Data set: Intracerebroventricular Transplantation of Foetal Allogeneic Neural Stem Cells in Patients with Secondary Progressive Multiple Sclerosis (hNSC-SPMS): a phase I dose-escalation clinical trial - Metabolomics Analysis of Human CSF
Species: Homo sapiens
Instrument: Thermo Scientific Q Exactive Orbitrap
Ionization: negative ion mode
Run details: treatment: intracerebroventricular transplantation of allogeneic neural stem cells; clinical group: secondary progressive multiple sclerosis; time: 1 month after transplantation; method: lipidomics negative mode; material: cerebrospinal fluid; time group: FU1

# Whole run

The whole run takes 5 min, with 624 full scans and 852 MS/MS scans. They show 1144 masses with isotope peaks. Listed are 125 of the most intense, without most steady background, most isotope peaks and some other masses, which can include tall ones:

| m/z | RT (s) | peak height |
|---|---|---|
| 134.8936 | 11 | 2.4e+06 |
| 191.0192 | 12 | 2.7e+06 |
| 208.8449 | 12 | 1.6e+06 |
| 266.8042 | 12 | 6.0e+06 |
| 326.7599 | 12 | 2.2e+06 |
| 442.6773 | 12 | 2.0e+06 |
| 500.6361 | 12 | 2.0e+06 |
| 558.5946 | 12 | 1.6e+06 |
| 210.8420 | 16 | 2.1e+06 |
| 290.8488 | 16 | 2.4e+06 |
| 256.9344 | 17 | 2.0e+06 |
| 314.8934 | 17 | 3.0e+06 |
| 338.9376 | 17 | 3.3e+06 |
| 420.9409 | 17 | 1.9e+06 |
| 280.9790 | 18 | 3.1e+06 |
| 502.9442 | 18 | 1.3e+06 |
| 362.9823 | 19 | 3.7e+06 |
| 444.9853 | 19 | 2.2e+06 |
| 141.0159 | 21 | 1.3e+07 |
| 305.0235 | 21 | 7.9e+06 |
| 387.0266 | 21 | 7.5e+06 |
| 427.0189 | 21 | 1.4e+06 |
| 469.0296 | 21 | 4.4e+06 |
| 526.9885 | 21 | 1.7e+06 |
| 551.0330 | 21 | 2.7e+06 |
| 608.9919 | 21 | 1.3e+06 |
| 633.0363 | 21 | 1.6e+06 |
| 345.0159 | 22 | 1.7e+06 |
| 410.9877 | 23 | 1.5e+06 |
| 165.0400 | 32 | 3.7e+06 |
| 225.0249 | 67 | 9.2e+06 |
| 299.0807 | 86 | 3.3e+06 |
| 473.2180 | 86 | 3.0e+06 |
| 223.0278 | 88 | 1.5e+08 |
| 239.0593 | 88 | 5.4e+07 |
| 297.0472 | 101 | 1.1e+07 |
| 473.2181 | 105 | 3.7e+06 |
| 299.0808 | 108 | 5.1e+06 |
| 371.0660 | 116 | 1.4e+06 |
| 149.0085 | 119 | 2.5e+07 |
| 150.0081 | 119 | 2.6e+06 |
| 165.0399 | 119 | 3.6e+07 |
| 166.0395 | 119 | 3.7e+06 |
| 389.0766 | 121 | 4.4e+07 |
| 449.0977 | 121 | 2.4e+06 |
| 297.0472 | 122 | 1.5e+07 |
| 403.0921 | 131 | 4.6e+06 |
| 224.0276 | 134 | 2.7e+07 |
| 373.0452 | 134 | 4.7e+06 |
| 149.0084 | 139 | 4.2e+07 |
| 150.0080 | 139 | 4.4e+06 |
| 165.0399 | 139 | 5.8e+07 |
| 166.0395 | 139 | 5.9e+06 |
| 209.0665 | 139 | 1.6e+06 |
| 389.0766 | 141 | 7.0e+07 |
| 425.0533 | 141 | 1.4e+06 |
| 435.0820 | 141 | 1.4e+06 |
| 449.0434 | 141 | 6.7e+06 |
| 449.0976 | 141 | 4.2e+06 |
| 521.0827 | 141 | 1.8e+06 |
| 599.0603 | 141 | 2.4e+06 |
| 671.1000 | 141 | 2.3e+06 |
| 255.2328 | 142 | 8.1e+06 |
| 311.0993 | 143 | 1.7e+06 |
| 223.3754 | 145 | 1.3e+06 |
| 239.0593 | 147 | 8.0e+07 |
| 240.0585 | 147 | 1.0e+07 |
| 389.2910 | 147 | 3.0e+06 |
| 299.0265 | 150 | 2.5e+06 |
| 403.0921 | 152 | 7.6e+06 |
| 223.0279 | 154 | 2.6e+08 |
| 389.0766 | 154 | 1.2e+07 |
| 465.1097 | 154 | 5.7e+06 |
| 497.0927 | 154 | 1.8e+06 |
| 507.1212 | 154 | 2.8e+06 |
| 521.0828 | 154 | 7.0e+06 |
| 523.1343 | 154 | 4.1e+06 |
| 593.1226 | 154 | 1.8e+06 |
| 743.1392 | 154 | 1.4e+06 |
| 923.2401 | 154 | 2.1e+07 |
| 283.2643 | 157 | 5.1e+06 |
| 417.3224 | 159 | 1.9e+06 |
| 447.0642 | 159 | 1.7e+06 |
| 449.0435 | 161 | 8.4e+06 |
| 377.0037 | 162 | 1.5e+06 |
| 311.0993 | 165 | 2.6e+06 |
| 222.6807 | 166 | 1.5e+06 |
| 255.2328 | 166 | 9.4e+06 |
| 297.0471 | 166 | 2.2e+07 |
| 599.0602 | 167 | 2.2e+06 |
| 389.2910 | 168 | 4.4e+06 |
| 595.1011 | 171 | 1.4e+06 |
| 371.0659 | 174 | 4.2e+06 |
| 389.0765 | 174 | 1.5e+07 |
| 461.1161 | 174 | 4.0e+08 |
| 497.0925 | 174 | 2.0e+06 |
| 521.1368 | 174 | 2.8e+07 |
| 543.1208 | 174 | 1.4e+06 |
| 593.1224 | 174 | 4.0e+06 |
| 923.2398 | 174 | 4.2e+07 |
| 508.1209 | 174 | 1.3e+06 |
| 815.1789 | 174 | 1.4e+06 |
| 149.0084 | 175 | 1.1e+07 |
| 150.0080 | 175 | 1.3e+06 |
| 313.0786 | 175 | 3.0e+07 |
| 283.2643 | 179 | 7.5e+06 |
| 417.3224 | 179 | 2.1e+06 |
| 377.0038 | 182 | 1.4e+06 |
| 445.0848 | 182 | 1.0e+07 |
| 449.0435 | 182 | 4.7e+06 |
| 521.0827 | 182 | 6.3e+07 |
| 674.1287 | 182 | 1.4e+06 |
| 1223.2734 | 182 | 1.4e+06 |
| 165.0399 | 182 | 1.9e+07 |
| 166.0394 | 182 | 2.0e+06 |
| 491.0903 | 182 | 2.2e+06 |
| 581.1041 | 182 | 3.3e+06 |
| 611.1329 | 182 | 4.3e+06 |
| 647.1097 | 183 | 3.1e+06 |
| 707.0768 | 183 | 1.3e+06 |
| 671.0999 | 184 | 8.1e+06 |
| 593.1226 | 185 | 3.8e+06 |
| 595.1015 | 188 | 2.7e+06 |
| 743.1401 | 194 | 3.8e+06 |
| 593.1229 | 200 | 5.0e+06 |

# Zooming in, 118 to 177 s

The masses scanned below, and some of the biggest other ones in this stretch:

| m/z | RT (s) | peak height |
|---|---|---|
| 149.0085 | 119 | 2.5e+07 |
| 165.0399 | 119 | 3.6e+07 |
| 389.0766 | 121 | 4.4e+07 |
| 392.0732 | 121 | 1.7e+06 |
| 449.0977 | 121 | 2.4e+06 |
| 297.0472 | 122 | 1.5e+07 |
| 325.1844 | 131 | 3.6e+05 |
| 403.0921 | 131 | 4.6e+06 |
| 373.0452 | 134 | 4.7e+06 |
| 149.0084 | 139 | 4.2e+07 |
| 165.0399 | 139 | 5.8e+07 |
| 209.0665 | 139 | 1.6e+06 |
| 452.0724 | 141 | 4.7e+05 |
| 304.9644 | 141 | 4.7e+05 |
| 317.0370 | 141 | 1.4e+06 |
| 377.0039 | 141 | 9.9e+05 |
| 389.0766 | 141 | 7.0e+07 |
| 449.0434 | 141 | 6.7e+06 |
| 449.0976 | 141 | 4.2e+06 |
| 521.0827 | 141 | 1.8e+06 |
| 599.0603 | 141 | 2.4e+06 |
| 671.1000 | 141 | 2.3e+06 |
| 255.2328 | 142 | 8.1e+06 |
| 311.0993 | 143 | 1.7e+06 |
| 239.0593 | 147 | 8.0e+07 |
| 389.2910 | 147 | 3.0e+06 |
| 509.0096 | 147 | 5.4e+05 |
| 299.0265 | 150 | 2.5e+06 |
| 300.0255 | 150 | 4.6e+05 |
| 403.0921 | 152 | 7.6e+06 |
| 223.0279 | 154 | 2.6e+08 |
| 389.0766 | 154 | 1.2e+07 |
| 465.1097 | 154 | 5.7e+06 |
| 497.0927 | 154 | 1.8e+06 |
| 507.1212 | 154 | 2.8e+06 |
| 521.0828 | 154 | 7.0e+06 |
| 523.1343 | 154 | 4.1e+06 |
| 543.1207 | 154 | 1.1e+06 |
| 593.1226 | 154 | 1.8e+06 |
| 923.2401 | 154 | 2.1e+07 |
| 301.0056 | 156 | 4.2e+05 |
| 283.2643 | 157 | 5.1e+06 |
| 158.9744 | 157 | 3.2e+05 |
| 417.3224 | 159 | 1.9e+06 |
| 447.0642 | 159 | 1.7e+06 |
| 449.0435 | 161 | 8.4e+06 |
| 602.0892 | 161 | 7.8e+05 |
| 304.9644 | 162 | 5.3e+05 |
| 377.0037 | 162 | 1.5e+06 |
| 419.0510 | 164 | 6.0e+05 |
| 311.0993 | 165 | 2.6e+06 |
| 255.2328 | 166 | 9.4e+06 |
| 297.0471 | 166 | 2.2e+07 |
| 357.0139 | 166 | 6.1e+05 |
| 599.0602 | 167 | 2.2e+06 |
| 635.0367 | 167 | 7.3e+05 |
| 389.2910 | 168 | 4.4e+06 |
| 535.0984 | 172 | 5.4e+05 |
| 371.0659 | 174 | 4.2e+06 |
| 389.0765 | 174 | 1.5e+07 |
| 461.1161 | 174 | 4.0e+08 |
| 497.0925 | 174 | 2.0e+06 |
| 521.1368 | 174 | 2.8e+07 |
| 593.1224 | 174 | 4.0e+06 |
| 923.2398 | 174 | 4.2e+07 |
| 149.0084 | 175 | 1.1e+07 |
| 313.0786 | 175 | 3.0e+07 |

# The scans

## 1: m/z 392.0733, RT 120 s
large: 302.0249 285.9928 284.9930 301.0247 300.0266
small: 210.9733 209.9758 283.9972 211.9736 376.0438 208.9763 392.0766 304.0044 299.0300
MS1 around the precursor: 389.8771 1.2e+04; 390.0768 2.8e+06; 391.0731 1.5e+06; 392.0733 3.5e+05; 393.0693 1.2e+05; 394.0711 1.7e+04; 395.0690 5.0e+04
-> Formula candidates: C17H18N3O4S2-, score 0.08.

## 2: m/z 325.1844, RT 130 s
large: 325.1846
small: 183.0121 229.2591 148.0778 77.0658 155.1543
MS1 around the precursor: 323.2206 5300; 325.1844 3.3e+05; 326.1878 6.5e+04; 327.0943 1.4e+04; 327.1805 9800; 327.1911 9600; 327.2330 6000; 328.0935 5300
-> The ion is C18H29O3S-. This scan alone may not settle the call.

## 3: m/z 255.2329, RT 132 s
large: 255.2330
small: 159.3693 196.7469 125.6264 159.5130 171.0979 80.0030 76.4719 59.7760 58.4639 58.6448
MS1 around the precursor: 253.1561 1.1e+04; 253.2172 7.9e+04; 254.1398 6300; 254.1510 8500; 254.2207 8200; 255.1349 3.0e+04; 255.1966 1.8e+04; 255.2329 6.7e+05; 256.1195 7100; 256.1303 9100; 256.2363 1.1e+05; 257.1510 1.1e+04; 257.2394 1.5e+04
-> Tentative composition C16H31O2-. This scan alone may not settle the call.

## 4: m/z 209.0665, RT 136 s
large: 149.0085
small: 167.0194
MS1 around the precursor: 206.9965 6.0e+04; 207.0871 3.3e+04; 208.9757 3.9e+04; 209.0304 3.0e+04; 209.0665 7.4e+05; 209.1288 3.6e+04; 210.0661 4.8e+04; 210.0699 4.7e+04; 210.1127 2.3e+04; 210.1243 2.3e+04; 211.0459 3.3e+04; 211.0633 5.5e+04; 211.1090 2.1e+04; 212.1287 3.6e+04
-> Formula candidates: C6H8F3N4O-, score 0.63. If right, neutral C6H9F3N4O, [M-H]-.

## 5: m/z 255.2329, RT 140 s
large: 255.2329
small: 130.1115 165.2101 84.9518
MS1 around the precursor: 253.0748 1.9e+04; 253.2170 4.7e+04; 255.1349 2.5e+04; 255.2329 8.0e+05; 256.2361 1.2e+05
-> Tentative composition C16H31O2-.

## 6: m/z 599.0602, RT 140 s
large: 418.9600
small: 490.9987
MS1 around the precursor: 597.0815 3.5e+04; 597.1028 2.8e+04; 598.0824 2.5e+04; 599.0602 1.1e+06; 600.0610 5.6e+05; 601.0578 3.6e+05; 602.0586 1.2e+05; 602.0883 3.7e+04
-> Reads as inorganic or metal-containing ion.

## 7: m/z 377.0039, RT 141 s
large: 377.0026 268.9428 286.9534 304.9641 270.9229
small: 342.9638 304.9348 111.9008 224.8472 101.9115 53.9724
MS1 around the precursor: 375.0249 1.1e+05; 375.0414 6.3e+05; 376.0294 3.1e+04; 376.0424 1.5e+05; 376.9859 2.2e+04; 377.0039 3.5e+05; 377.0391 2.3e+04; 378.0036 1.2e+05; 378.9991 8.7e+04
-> Reads as inorganic or metal-containing ion.

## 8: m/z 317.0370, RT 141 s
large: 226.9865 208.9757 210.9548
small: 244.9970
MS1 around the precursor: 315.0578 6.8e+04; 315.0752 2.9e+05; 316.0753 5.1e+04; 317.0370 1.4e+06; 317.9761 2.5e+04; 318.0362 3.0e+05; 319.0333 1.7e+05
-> Reads as inorganic or metal-containing ion.

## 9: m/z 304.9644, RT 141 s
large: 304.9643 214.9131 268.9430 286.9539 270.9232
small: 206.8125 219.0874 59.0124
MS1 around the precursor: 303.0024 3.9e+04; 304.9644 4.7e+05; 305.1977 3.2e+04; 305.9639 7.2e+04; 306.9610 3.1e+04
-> Reads as inorganic or metal-containing ion.

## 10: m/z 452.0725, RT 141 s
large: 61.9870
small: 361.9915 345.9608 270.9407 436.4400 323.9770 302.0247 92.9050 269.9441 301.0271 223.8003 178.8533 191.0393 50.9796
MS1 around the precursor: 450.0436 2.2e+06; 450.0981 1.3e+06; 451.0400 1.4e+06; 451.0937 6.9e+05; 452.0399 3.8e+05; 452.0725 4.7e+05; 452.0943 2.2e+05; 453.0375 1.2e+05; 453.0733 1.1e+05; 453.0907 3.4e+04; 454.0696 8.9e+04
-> Reads as inorganic or metal-containing ion. The spectrum may be mixed.

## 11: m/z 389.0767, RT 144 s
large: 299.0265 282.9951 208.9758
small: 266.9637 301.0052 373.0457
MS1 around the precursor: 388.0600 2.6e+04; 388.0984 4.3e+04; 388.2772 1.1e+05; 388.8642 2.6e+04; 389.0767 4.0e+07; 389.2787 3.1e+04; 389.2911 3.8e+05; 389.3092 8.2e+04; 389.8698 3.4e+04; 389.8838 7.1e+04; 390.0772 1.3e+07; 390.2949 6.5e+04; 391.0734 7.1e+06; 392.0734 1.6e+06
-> Formula candidates: C13H17N4O8S-, score 0.08.

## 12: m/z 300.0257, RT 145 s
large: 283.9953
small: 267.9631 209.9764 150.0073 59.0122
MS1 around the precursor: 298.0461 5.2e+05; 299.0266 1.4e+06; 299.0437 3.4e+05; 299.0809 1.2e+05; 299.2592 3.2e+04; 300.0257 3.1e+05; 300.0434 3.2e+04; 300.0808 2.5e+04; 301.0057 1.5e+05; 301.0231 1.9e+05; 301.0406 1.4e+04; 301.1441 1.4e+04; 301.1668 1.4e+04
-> Tentative composition C16H11ClNOS-. This scan alone may not settle the call.
Candidates for C16H12ClNOS [M-H]-, with the chance of each: CC1=C(C(=O)c2ccccc2)Sc2cc(Cl)ccc2N1 0.07 | (7-chloro-1H-indol-3-yl)-(2-methylsulfanylphenyl)methanone, CSc1ccccc1C(=O)c1c[nH]c2c(Cl)cccc12 0.04 | (4-chloro-1H-indol-3-yl)-(2-methylsulfanylphenyl)methanone, CSc1ccccc1C(=O)c1c[nH]c2cccc(Cl)c12 0.03 | something else 0.86
Fragment ions: 283.9953 = C15H7ClNOS-

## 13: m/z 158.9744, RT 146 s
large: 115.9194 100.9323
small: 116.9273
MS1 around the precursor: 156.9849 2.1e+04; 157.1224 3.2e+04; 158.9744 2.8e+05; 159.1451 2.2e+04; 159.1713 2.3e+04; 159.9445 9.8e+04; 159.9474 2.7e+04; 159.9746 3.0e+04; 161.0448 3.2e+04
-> Reads as inorganic or metal-containing ion.

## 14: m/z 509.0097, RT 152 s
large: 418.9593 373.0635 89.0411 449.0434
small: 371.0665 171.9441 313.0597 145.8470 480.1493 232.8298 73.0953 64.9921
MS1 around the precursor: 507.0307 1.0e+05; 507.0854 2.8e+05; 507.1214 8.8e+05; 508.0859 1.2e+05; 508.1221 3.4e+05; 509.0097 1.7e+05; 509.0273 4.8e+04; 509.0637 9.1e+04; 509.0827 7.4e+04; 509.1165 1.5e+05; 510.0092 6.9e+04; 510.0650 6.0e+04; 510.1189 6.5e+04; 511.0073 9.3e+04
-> Reads as inorganic or metal-containing ion. This scan alone may not settle the call. The spectrum may be mixed.

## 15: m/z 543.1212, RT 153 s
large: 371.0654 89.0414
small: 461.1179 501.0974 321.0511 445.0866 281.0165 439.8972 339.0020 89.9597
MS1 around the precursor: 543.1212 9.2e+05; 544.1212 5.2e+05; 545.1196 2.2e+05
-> Formula candidates: C30H19ClF3N4O-, score 0.14.

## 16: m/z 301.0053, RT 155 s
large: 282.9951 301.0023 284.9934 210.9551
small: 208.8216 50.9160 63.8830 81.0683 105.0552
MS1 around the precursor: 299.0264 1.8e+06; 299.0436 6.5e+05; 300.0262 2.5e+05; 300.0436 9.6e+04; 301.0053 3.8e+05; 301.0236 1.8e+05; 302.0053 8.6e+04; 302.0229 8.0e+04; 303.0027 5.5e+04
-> Precursor loses H2O to 282.9951.

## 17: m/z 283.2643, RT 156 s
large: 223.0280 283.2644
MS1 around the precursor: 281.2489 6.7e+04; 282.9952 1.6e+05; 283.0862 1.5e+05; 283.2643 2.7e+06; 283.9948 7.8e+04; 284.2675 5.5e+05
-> Tentative composition C18H35O2-. Much of the strong signal is not assigned to this ion.

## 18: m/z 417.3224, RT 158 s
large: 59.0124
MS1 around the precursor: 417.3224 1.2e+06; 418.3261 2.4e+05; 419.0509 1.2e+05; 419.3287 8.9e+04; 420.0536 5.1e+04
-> Tentative composition C23H45O6-.

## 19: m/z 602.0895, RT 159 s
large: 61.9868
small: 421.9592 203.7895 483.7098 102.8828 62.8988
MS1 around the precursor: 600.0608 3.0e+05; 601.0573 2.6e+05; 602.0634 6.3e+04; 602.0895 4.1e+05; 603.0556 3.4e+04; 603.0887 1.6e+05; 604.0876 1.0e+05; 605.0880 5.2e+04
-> Reads as inorganic or metal-containing ion.

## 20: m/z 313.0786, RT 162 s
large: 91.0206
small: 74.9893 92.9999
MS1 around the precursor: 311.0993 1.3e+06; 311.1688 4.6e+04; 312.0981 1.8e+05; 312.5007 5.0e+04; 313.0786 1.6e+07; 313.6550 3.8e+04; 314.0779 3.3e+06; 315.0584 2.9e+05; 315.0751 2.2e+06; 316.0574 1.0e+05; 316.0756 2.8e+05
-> Formula candidates: C14H18ClN2O2S-, score 0.13.

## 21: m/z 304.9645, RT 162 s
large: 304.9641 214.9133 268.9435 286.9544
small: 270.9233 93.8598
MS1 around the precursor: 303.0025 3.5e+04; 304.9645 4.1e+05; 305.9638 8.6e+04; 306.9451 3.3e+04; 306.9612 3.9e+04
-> Reads as inorganic or metal-containing ion.

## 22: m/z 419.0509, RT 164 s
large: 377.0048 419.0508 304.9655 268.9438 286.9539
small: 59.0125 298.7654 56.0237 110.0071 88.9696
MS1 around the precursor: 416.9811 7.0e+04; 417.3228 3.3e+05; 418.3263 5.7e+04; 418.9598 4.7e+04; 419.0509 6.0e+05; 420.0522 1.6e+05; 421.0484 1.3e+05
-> Reads as inorganic or metal-containing ion.

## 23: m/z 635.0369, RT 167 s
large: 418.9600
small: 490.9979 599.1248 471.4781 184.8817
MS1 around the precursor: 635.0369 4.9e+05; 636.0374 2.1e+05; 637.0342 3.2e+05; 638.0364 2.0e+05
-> Reads as inorganic or metal-containing ion.

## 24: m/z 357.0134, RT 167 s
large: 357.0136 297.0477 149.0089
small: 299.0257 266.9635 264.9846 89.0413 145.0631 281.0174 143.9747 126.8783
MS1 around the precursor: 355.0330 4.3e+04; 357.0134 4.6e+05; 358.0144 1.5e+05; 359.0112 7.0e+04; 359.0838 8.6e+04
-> No annotation.

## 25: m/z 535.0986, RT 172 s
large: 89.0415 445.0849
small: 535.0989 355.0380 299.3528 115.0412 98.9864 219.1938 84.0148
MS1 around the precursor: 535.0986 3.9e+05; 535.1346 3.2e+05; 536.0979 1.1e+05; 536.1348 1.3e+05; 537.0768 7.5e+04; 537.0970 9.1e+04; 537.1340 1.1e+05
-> Precursor loses C6H12O6 to 355.0380. By mass alone: 115.0412 C5H7O3-.

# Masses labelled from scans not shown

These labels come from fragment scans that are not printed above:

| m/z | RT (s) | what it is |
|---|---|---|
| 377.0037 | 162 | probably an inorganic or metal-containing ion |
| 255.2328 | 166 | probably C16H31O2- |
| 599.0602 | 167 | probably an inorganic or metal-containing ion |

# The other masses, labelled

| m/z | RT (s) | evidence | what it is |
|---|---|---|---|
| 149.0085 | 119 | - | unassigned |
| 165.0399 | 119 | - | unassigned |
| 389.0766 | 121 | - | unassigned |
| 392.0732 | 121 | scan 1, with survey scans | probably an isotope peak of 389.0766 |
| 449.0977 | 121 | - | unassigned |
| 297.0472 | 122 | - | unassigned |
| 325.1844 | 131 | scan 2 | probably C18H29O3S- |
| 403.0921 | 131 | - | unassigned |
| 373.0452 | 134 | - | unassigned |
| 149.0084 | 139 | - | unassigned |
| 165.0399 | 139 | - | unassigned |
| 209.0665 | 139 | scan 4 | unassigned |
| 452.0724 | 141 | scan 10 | probably an inorganic or metal-containing ion |
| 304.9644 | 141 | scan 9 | probably an inorganic or metal-containing ion |
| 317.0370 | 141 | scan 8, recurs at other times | probably an inorganic or metal-containing ion (perhaps background, or a peak's tail) |
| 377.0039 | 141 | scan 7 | probably an inorganic or metal-containing ion |
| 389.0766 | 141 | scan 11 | unassigned |
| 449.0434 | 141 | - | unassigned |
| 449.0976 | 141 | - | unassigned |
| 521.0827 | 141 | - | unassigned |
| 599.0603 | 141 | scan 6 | probably an inorganic or metal-containing ion |
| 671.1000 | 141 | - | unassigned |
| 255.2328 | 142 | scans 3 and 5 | tentatively C16H31O2- |
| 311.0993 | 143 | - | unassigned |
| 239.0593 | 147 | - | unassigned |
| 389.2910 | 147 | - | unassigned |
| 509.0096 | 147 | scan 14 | probably an inorganic or metal-containing ion |
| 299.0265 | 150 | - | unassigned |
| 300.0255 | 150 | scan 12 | tentatively C16H11ClNOS- |
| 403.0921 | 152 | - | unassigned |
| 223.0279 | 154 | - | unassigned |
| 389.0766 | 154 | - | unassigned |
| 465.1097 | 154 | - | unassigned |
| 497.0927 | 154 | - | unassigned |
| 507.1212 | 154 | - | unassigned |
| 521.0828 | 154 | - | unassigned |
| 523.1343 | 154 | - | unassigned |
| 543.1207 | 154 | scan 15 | unassigned |
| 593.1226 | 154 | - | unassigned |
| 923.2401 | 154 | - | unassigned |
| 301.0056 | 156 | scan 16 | unassigned |
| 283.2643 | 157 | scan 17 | tentatively C18H35O2- (the spectrum may be mixed) |
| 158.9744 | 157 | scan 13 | probably an inorganic or metal-containing ion |
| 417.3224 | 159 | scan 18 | tentatively C23H45O6- |
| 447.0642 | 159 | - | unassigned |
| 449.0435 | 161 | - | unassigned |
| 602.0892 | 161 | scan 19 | probably an inorganic or metal-containing ion |
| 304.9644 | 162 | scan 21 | probably an inorganic or metal-containing ion |
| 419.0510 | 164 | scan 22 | probably an inorganic or metal-containing ion |
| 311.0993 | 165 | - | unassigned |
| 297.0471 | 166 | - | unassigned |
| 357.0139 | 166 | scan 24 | unassigned |
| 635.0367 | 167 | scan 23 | probably an inorganic or metal-containing ion |
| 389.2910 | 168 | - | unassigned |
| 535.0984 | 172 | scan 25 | unassigned |
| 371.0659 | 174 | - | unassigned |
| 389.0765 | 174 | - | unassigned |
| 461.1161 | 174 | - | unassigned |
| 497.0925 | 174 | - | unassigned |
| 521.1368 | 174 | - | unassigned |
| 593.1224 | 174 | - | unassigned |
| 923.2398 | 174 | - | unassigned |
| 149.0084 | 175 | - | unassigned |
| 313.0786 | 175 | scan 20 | unassigned |